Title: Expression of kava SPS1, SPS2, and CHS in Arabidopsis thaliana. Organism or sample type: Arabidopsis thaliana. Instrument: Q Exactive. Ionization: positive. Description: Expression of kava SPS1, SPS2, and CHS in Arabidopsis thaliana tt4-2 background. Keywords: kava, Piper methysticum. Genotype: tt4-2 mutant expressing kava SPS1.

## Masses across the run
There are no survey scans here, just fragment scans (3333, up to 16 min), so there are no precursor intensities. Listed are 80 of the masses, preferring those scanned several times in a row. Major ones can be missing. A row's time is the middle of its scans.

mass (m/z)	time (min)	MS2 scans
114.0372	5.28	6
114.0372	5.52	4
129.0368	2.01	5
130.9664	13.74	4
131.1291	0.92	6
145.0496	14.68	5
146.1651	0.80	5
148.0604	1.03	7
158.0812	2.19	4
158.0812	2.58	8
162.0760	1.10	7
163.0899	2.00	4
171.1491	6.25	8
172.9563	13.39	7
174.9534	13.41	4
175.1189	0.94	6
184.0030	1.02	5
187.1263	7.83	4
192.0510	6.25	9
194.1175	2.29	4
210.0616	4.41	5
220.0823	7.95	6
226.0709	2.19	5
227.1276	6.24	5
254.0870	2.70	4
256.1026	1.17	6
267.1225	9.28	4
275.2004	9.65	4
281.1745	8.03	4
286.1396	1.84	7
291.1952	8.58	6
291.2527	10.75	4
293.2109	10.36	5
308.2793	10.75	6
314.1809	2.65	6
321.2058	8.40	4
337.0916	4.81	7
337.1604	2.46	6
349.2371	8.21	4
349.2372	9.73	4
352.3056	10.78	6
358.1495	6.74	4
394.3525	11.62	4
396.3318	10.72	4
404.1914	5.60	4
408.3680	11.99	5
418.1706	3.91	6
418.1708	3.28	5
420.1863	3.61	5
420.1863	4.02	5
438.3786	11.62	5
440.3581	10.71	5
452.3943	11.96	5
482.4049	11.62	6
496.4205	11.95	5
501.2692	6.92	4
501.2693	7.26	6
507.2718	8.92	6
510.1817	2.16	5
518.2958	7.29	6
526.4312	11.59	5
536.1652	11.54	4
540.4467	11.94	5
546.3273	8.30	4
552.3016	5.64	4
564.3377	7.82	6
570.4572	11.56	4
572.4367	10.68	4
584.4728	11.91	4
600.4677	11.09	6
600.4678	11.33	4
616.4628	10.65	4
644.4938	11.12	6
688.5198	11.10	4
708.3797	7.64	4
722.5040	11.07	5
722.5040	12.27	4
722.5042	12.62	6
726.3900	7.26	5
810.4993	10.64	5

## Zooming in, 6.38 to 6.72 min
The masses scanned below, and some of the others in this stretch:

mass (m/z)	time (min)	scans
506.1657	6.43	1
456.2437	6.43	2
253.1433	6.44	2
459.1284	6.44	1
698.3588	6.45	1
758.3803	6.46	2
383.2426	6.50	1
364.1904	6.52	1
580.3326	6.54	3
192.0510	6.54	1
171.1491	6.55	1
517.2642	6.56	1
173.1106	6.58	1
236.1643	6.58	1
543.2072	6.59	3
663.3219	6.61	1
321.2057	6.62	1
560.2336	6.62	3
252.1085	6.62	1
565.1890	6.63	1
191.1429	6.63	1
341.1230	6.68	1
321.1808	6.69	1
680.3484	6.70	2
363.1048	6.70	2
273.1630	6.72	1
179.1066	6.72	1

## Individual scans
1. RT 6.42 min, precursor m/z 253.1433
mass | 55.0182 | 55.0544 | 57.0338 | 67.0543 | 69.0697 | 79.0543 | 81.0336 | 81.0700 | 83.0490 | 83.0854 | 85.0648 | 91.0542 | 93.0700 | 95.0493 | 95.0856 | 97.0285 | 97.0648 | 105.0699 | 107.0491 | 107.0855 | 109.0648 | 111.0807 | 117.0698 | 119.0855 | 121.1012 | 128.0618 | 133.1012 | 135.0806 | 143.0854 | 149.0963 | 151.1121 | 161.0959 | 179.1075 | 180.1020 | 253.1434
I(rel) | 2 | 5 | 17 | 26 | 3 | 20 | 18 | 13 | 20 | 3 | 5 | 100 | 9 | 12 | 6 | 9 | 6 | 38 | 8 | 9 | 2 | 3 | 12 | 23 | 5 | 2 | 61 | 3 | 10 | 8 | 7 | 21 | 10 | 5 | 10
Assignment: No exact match. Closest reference: Jasmonic acid, CCC=CCC1C(=O)CCC1CC(=O)O ([M+H]+ 211.1329), shifted by +42.0106 (+C2H2O). (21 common, 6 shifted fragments) Formula C14H20O4, [M+H]+. The link is tentative.
Peak formulas, by exact mass: 55.0182 C3H3O+; 55.0544 C4H7+; 57.0338 C3H5O+; 67.0543 C5H7+; 69.0697 C5H9+; 79.0543 C6H7+; 81.0336 C5H5O+; 81.0700 C6H9+; 83.0490 C5H7O+; 85.0648 C5H9O+; 91.0542 C7H7+; 93.0700 C7H9+; 95.0493 C6H7O+; 95.0856 C7H11+; 97.0285 C5H5O2+; 97.0648 C6H9O+; 105.0699 C8H9+; 107.0491 C7H7O+; 107.0855 C8H11+; 109.0648 C7H9O+; 111.0807 C7H11O+; 117.0698 C9H9+; 119.0855 C9H11+; 121.1012 C9H13+; 133.1012 C10H13+; 135.0806 C9H11O+; 149.0963 C10H13O+; 151.1121 C10H15O+; 161.0959 C11H13O+; 253.1434 C14H21O4+ precursor

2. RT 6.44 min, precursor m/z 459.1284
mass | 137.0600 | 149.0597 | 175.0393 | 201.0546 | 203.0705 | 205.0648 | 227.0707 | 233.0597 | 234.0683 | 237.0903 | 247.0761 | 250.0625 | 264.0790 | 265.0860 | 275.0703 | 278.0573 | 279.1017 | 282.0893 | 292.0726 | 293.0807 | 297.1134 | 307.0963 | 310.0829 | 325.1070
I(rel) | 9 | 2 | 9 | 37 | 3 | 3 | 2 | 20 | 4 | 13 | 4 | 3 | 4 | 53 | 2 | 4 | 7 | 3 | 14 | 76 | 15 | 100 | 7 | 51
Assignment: C23H23O10+; most likely C23H22O10 as [M+H]+. No structure assigned. (p = 0.98).
Peak formulas, by exact mass: 137.0600 C8H9O2+; 175.0393 C10H7O3+; 201.0546 C12H9O3+; 233.0597 C16H9O2+; 237.0903 C16H13O2+; 247.0761 C17H11O2+; 265.0860 C17H13O3+; 279.1017 C18H15O3+; 292.0726 C18H12O4+•; 293.0807 C18H13O4+; 307.0963 C19H15O4+; 325.1070 C19H17O5+

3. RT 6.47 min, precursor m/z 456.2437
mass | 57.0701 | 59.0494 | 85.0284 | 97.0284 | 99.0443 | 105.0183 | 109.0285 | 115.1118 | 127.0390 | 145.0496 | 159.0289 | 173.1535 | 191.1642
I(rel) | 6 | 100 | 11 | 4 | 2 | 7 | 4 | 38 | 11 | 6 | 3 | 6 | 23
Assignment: C19H38NO11+; most likely C19H34O11 as [M+NH4]+. No structure assigned. (p = 0.99).
Peak formulas, by exact mass: 57.0701 C4H9+; 59.0494 C3H7O+; 85.0284 C4H5O2+; 97.0284 C5H5O2+; 105.0183 C3H5O4+; 115.1118 C7H15O+; 127.0390 C6H7O3+; 145.0496 C6H9O4+; 173.1535 C10H21O2+; 191.1642 C10H23O3+

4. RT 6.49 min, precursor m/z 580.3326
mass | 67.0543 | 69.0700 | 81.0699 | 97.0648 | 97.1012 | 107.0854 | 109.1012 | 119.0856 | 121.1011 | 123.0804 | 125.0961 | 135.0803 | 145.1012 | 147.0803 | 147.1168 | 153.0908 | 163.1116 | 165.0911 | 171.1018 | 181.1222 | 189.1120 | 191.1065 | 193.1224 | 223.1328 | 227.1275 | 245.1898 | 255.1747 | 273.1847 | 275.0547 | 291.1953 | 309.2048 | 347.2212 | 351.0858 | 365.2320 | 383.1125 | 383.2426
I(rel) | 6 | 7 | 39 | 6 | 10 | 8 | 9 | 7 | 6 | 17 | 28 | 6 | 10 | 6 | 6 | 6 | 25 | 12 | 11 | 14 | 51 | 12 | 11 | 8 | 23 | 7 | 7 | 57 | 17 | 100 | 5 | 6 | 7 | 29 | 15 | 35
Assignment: C27H50NO12+; most likely C27H46O12 as [M+NH4]+. No structure assigned. (p = 0.97).
Peak formulas, by exact mass: 67.0543 C5H7+; 69.0700 C5H9+; 81.0699 C6H9+; 97.0648 C6H9O+; 97.1012 C7H13+; 107.0854 C8H11+; 109.1012 C8H13+; 119.0856 C9H11+; 121.1011 C9H13+; 123.0804 C8H11O+; 125.0961 C8H13O+; 135.0803 C9H11O+; 145.1012 C11H13+; 147.0803 C10H11O+; 147.1168 C11H15+; 153.0908 C9H13O2+; 163.1116 C11H15O+; 165.0911 C10H13O2+; 171.1018 C9H15O3+; 181.1222 C11H17O2+; 189.1120 C9H17O4+; 191.1065 C12H15O2+; 193.1224 C12H17O2+; 223.1328 C13H19O3+; 227.1275 C12H19O4+; 245.1898 C17H25O+; 255.1747 C18H23O+; 273.1847 C18H25O2+; 275.0547 C14H11O6+; 291.1953 C18H27O3+; 383.2426 C21H35O6+

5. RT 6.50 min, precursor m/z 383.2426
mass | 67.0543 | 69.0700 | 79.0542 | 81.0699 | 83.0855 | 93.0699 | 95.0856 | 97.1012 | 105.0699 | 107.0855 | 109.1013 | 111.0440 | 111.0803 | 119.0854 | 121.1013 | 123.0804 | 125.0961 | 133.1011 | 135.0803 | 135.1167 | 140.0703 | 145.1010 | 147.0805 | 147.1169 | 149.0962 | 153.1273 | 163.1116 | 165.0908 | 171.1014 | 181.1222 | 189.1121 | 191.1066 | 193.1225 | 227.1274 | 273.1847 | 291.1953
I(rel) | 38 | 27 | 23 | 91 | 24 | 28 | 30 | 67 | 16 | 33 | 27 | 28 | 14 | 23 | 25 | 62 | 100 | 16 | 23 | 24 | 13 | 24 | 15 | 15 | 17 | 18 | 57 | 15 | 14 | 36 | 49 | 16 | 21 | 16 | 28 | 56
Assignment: Ion formula C21H35O6+; adduct and structure open. (p = 1.00).
Peak formulas, by exact mass: 67.0543 C5H7+; 69.0700 C5H9+; 79.0542 C6H7+; 81.0699 C6H9+; 83.0855 C6H11+; 93.0699 C7H9+; 95.0856 C7H11+; 97.1012 C7H13+; 105.0699 C8H9+; 107.0855 C8H11+; 109.1013 C8H13+; 111.0440 C6H7O2+; 111.0803 C7H11O+; 119.0854 C9H11+; 121.1013 C9H13+; 123.0804 C8H11O+; 125.0961 C8H13O+; 133.1011 C10H13+; 135.0803 C9H11O+; 135.1167 C10H15+; 145.1010 C11H13+; 147.0805 C10H11O+; 147.1169 C11H15+; 149.0962 C10H13O+; 153.1273 C10H17O+; 163.1116 C11H15O+; 165.0908 C10H13O2+; 171.1014 C9H15O3+; 181.1222 C11H17O2+; 189.1121 C9H17O4+; 191.1066 C12H15O2+; 193.1225 C12H17O2+; 227.1274 C12H19O4+; 273.1847 C18H25O2+; 291.1953 C18H27O3+

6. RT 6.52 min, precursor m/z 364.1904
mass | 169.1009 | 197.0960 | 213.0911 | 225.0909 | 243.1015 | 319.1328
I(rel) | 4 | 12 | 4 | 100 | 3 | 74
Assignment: Ion formula C23H26NO3+; adduct and structure open. (p = 0.96).
Peak formulas, by exact mass: 197.0960 C14H13O+; 213.0911 C14H13O2+; 225.0909 C15H13O2+; 319.1328 C21H19O3+

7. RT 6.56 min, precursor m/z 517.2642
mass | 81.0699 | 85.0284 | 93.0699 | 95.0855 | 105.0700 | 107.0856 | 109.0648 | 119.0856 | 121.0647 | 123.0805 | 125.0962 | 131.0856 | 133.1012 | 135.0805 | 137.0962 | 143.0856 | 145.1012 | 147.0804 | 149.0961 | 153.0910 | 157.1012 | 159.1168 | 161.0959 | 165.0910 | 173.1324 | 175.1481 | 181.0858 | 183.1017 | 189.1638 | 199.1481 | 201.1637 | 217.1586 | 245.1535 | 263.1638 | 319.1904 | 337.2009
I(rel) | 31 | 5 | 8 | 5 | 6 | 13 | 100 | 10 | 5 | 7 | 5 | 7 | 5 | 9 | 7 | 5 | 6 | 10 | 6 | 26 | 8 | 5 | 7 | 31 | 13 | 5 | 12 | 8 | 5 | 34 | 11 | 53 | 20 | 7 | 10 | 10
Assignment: Ion formula C25H41O11+; adduct and structure open. (p = 0.93).
Peak formulas, by exact mass: 81.0699 C6H9+; 85.0284 C4H5O2+; 93.0699 C7H9+; 95.0855 C7H11+; 105.0700 C8H9+; 107.0856 C8H11+; 109.0648 C7H9O+; 119.0856 C9H11+; 121.0647 C8H9O+; 123.0805 C8H11O+; 125.0962 C8H13O+; 131.0856 C10H11+; 133.1012 C10H13+; 135.0805 C9H11O+; 137.0962 C9H13O+; 143.0856 C11H11+; 145.1012 C11H13+; 147.0804 C10H11O+; 149.0961 C10H13O+; 153.0910 C9H13O2+; 157.1012 C12H13+; 159.1168 C12H15+; 161.0959 C11H13O+; 165.0910 C10H13O2+; 173.1324 C13H17+; 175.1481 C13H19+; 181.0858 C10H13O3+; 183.1017 C10H15O3+; 189.1638 C14H21+; 199.1481 C15H19+; 201.1637 C15H21+; 217.1586 C15H21O+; 245.1535 C16H21O2+; 263.1638 C16H23O3+; 319.1904 C19H27O4+; 337.2009 C19H29O5+

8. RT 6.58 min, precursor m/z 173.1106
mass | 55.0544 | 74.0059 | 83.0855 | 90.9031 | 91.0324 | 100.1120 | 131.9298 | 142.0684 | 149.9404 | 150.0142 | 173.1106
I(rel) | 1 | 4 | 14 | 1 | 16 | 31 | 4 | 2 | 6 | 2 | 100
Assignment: C8H17N2S+; most likely C8H16N2S as [M+H]+. No structure assigned. (p = 0.97).
Peak formulas, by exact mass: 55.0544 C4H7+; 74.0059 C2H4NS+; 83.0855 C6H11+; 91.0324 C2H7N2S+; 100.1120 C6H14N+; 142.0684 C7H12NS+; 173.1106 C8H17N2S+ precursor
Structure candidates for C8H16N2S [M+H]+, most likely first: 1-cyclohexyl-3-methylthiourea, CNC(=S)NC1CCCCC1, p=0.44; something else, p=0.56

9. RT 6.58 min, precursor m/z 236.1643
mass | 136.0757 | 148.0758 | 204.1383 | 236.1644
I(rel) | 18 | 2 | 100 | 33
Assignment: Ion formula C14H22NO2+; adduct and structure open. (p = 1.00).
Peak formulas, by exact mass: 136.0757 C8H10NO+; 204.1383 C13H18NO+; 236.1644 C14H22NO2+ precursor

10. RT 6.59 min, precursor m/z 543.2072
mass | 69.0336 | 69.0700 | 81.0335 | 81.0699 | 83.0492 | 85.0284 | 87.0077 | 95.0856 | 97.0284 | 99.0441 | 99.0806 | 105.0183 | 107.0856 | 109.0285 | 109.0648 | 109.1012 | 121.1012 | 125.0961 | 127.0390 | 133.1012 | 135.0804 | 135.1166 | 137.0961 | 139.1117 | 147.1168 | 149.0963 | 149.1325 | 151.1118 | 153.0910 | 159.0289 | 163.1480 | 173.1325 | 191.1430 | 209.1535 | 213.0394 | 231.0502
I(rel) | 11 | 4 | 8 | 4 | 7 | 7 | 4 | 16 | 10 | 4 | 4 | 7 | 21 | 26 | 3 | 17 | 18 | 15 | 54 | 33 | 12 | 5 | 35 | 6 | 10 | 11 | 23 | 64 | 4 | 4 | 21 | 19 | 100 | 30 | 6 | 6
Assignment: C25H35O13+; most likely C25H34O13 as [M+H]+. No structure assigned. (p = 0.93).
Peak formulas, by exact mass: 69.0336 C4H5O+; 81.0335 C5H5O+; 83.0492 C5H7O+; 85.0284 C4H5O2+; 87.0077 C3H3O3+; 95.0856 C7H11+; 97.0284 C5H5O2+; 99.0441 C5H7O2+; 99.0806 C6H11O+; 105.0183 C3H5O4+; 107.0856 C8H11+; 109.0285 C6H5O2+; 109.1012 C8H13+; 121.1012 C9H13+; 125.0961 C8H13O+; 127.0390 C6H7O3+; 133.1012 C10H13+; 135.0804 C9H11O+; 135.1166 C10H15+; 137.0961 C9H13O+; 139.1117 C9H15O+; 147.1168 C11H15+; 149.0963 C10H13O+; 149.1325 C11H17+; 151.1118 C10H15O+; 163.1480 C12H19+; 173.1325 C13H17+; 191.1430 C13H19O+; 209.1535 C13H21O2+; 213.0394 C9H9O6+; 231.0502 C9H11O7+
Structure candidates for C25H34O13 [M+H]+, most likely first: CC1=CC(=O)CC(C)(C)C1C=CC(C)OC1OC(COC(=O)CC(=O)O)C(O)C(OC(=O)CC(=O)O)C1O (in silico), p=0.13; something else, p=0.87

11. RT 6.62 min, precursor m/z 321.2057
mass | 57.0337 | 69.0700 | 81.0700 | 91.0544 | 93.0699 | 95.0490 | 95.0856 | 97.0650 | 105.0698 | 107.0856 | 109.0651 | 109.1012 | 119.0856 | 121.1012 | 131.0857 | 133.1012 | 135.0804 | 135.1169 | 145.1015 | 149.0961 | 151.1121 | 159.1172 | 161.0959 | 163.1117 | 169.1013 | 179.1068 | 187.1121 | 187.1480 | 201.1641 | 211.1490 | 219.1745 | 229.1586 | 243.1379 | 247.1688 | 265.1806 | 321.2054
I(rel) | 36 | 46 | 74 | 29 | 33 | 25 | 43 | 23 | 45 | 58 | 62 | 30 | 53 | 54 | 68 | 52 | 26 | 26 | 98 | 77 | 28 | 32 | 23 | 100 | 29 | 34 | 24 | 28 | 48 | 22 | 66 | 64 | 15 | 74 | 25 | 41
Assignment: Ion formula C19H29O4+; adduct and structure open. (p = 0.99).
Peak formulas, by exact mass: 57.0337 C3H5O+; 69.0700 C5H9+; 81.0700 C6H9+; 91.0544 C7H7+; 93.0699 C7H9+; 95.0490 C6H7O+; 95.0856 C7H11+; 97.0650 C6H9O+; 105.0698 C8H9+; 107.0856 C8H11+; 109.0651 C7H9O+; 109.1012 C8H13+; 119.0856 C9H11+; 121.1012 C9H13+; 131.0857 C10H11+; 133.1012 C10H13+; 135.0804 C9H11O+; 135.1169 C10H15+; 145.1015 C11H13+; 149.0961 C10H13O+; 151.1121 C10H15O+; 159.1172 C12H15+; 161.0959 C11H13O+; 163.1117 C11H15O+; 169.1013 C13H13+; 179.1068 C11H15O2+; 187.1121 C13H15O+; 187.1480 C14H19+; 201.1641 C15H21+; 211.1490 C16H19+; 219.1745 C15H23O+; 229.1586 C16H21O+; 243.1379 C16H19O2+; 247.1688 C16H23O2+; 265.1806 C16H25O3+; 321.2054 C19H29O4+ precursor

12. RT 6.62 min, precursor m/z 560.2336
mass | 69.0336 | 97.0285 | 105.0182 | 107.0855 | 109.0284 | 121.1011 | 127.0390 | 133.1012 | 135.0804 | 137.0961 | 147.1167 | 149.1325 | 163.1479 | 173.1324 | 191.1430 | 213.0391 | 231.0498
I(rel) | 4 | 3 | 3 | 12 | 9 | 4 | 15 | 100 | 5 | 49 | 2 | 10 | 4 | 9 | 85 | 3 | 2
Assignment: Comes out with scan 10, and the two masses fit one molecule, C25H34O13, as [M+H]+ there and [M+NH4]+ here. So this ion is probably C25H38NO13+.
Peak formulas, by exact mass: 107.0855 C8H11+; 109.0284 C6H5O2+; 121.1011 C9H13+; 127.0390 C6H7O3+; 133.1012 C10H13+; 135.0804 C9H11O+; 137.0961 C9H13O+; 149.1325 C11H17+; 173.1324 C13H17+; 191.1430 C13H19O+
Structure candidates for C25H34O13 [M+NH4]+, most likely first: CC1=CC(=O)CC(C)(C)C1C=CC(C)OC1OC(COC(=O)CC(=O)O)C(O)C(OC(=O)CC(=O)O)C1O (in silico), p=0.11; something else, p=0.89

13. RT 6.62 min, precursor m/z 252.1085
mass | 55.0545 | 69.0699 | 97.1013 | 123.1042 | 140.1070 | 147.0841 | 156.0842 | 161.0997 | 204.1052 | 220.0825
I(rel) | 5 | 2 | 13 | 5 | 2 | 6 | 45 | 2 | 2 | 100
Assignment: Mass differences fit CH4O to 220.0825. Small ions: 55.0545 C4H7+. Candidate ion formulas, none certain: C10H22NO2S2+, score 0.36.

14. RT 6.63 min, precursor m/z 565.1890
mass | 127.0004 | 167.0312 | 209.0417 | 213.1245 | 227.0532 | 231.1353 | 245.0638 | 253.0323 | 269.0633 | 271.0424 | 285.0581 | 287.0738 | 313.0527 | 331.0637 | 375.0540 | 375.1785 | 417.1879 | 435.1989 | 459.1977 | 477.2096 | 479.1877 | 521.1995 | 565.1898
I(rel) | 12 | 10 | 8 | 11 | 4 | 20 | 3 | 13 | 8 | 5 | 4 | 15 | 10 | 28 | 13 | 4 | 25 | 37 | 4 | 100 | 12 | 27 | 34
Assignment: Elutes with scan 10, and the two masses fit one molecule, C25H34O13, as [M+H]+ there and [M+Na]+ here. The ion is then C25H34NaO13+.
Peak formulas, by exact mass: 127.0004 C3H4NaO4+; 167.0312 C6H8NaO4+; 209.0417 C8H10NaO5+; 213.1245 C13H18NaO+; 227.0532 C8H12NaO6+; 231.1353 C13H20NaO2+; 253.0323 C9H10NaO7+; 269.0633 C10H14NaO7+; 271.0424 C9H12NaO8+; 287.0738 C10H16NaO8+; 313.0527 C11H14NaO9+; 331.0637 C11H16NaO10+; 375.0540 C12H16NaO12+; 417.1879 C21H30NaO7+; 435.1989 C21H32NaO8+; 477.2096 C23H34NaO9+; 479.1877 C22H32NaO10+; 521.1995 C24H34NaO11+; 565.1898 C25H34NaO13+ precursor
Structure candidates for C25H34O13 [M+Na]+, most likely first: CC1=CC(=O)CC(C)(C)C1C=CC(C)OC1OC(COC(=O)CC(=O)O)C(O)C(OC(=O)CC(=O)O)C1O (in silico), p=0.13; something else, p=0.87

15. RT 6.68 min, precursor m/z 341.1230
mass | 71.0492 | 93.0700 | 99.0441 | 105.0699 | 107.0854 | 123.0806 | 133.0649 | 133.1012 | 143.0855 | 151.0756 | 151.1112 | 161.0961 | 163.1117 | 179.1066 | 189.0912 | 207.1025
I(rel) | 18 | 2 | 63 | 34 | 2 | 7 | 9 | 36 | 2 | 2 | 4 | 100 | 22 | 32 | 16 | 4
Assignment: Tentative composition C16H21O8+. (p = 0.65).
Peak formulas, by exact mass: 71.0492 C4H7O+; 99.0441 C5H7O2+; 105.0699 C8H9+; 123.0806 C8H11O+; 133.0649 C9H9O+; 133.1012 C10H13+; 151.1112 C10H15O+; 161.0961 C11H13O+; 163.1117 C11H15O+; 179.1066 C11H15O2+; 189.0912 C12H13O2+

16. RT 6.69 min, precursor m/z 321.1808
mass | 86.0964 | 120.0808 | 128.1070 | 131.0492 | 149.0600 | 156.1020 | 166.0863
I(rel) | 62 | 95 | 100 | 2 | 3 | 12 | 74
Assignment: C17H25N2O4+; most likely C17H24N2O4 as [M+H]+. No structure assigned. (p = 1.00).
Peak formulas, by exact mass: 86.0964 C5H12N+; 120.0808 C8H10N+; 128.1070 C7H14NO+; 156.1020 C8H14NO2+; 166.0863 C9H12NO2+
Structure candidates for C17H24N2O4 [M+H]+, most likely first: CC(=O)NC(CC(C)C)C(=O)NC(Cc1ccccc1)C(=O)O, p=0.20; CCC(C)C(NC(C)=O)C(=O)NC(Cc1ccccc1)C(=O)O (in silico), p=0.16; something else, p=0.64

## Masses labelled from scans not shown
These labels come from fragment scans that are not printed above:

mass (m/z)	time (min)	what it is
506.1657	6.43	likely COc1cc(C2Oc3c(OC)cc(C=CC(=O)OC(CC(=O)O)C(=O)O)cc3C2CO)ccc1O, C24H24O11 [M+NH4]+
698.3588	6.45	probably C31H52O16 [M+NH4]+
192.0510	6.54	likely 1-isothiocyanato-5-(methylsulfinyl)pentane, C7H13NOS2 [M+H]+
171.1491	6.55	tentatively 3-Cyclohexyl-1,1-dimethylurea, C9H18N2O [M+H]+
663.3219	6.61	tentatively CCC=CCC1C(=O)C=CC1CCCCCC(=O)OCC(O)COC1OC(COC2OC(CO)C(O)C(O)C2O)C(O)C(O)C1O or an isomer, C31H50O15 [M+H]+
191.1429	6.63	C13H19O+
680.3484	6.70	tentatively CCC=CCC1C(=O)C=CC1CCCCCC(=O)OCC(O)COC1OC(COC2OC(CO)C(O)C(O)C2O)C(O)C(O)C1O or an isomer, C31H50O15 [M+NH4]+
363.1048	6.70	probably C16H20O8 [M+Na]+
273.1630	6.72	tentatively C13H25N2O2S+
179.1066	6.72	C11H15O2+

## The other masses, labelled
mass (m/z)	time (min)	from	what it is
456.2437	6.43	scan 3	probably C19H34O11 [M+NH4]+
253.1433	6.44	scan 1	probably C14H20O4 [M+H]+
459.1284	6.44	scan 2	probably C23H22O10 [M+H]+
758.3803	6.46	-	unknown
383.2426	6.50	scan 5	C21H35O6+
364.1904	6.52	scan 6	C23H26NO3+
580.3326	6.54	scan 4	probably C27H46O12 [M+NH4]+
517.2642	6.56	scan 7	C25H41O11+
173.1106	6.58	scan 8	probably C8H16N2S [M+H]+
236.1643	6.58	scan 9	C14H22NO2+
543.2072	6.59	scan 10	probably C25H34O13 [M+H]+
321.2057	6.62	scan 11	C19H29O4+
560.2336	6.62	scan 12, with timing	probably [M+NH4]+ of the molecule that gives 543.2072 (C25H34O13)
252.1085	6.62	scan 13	unknown
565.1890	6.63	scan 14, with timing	probably [M+Na]+ of the molecule that gives 543.2072 (C25H34O13)
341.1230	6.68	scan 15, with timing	probably [M+H]+ of the molecule that gives 363.1048 (C16H20O8)
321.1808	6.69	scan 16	probably C17H24N2O4 [M+H]+

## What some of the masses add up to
- At 6.59 min, 3 masses probably come from one molecule, C25H34O13: 543.2072 [M+H]+, 565.1890 [M+Na]+ and 560.2336 [M+NH4]+.
- At 6.70 min, 2 masses probably come from one molecule, C16H20O8: 363.1048 [M+Na]+ and 341.1230 [M+H]+.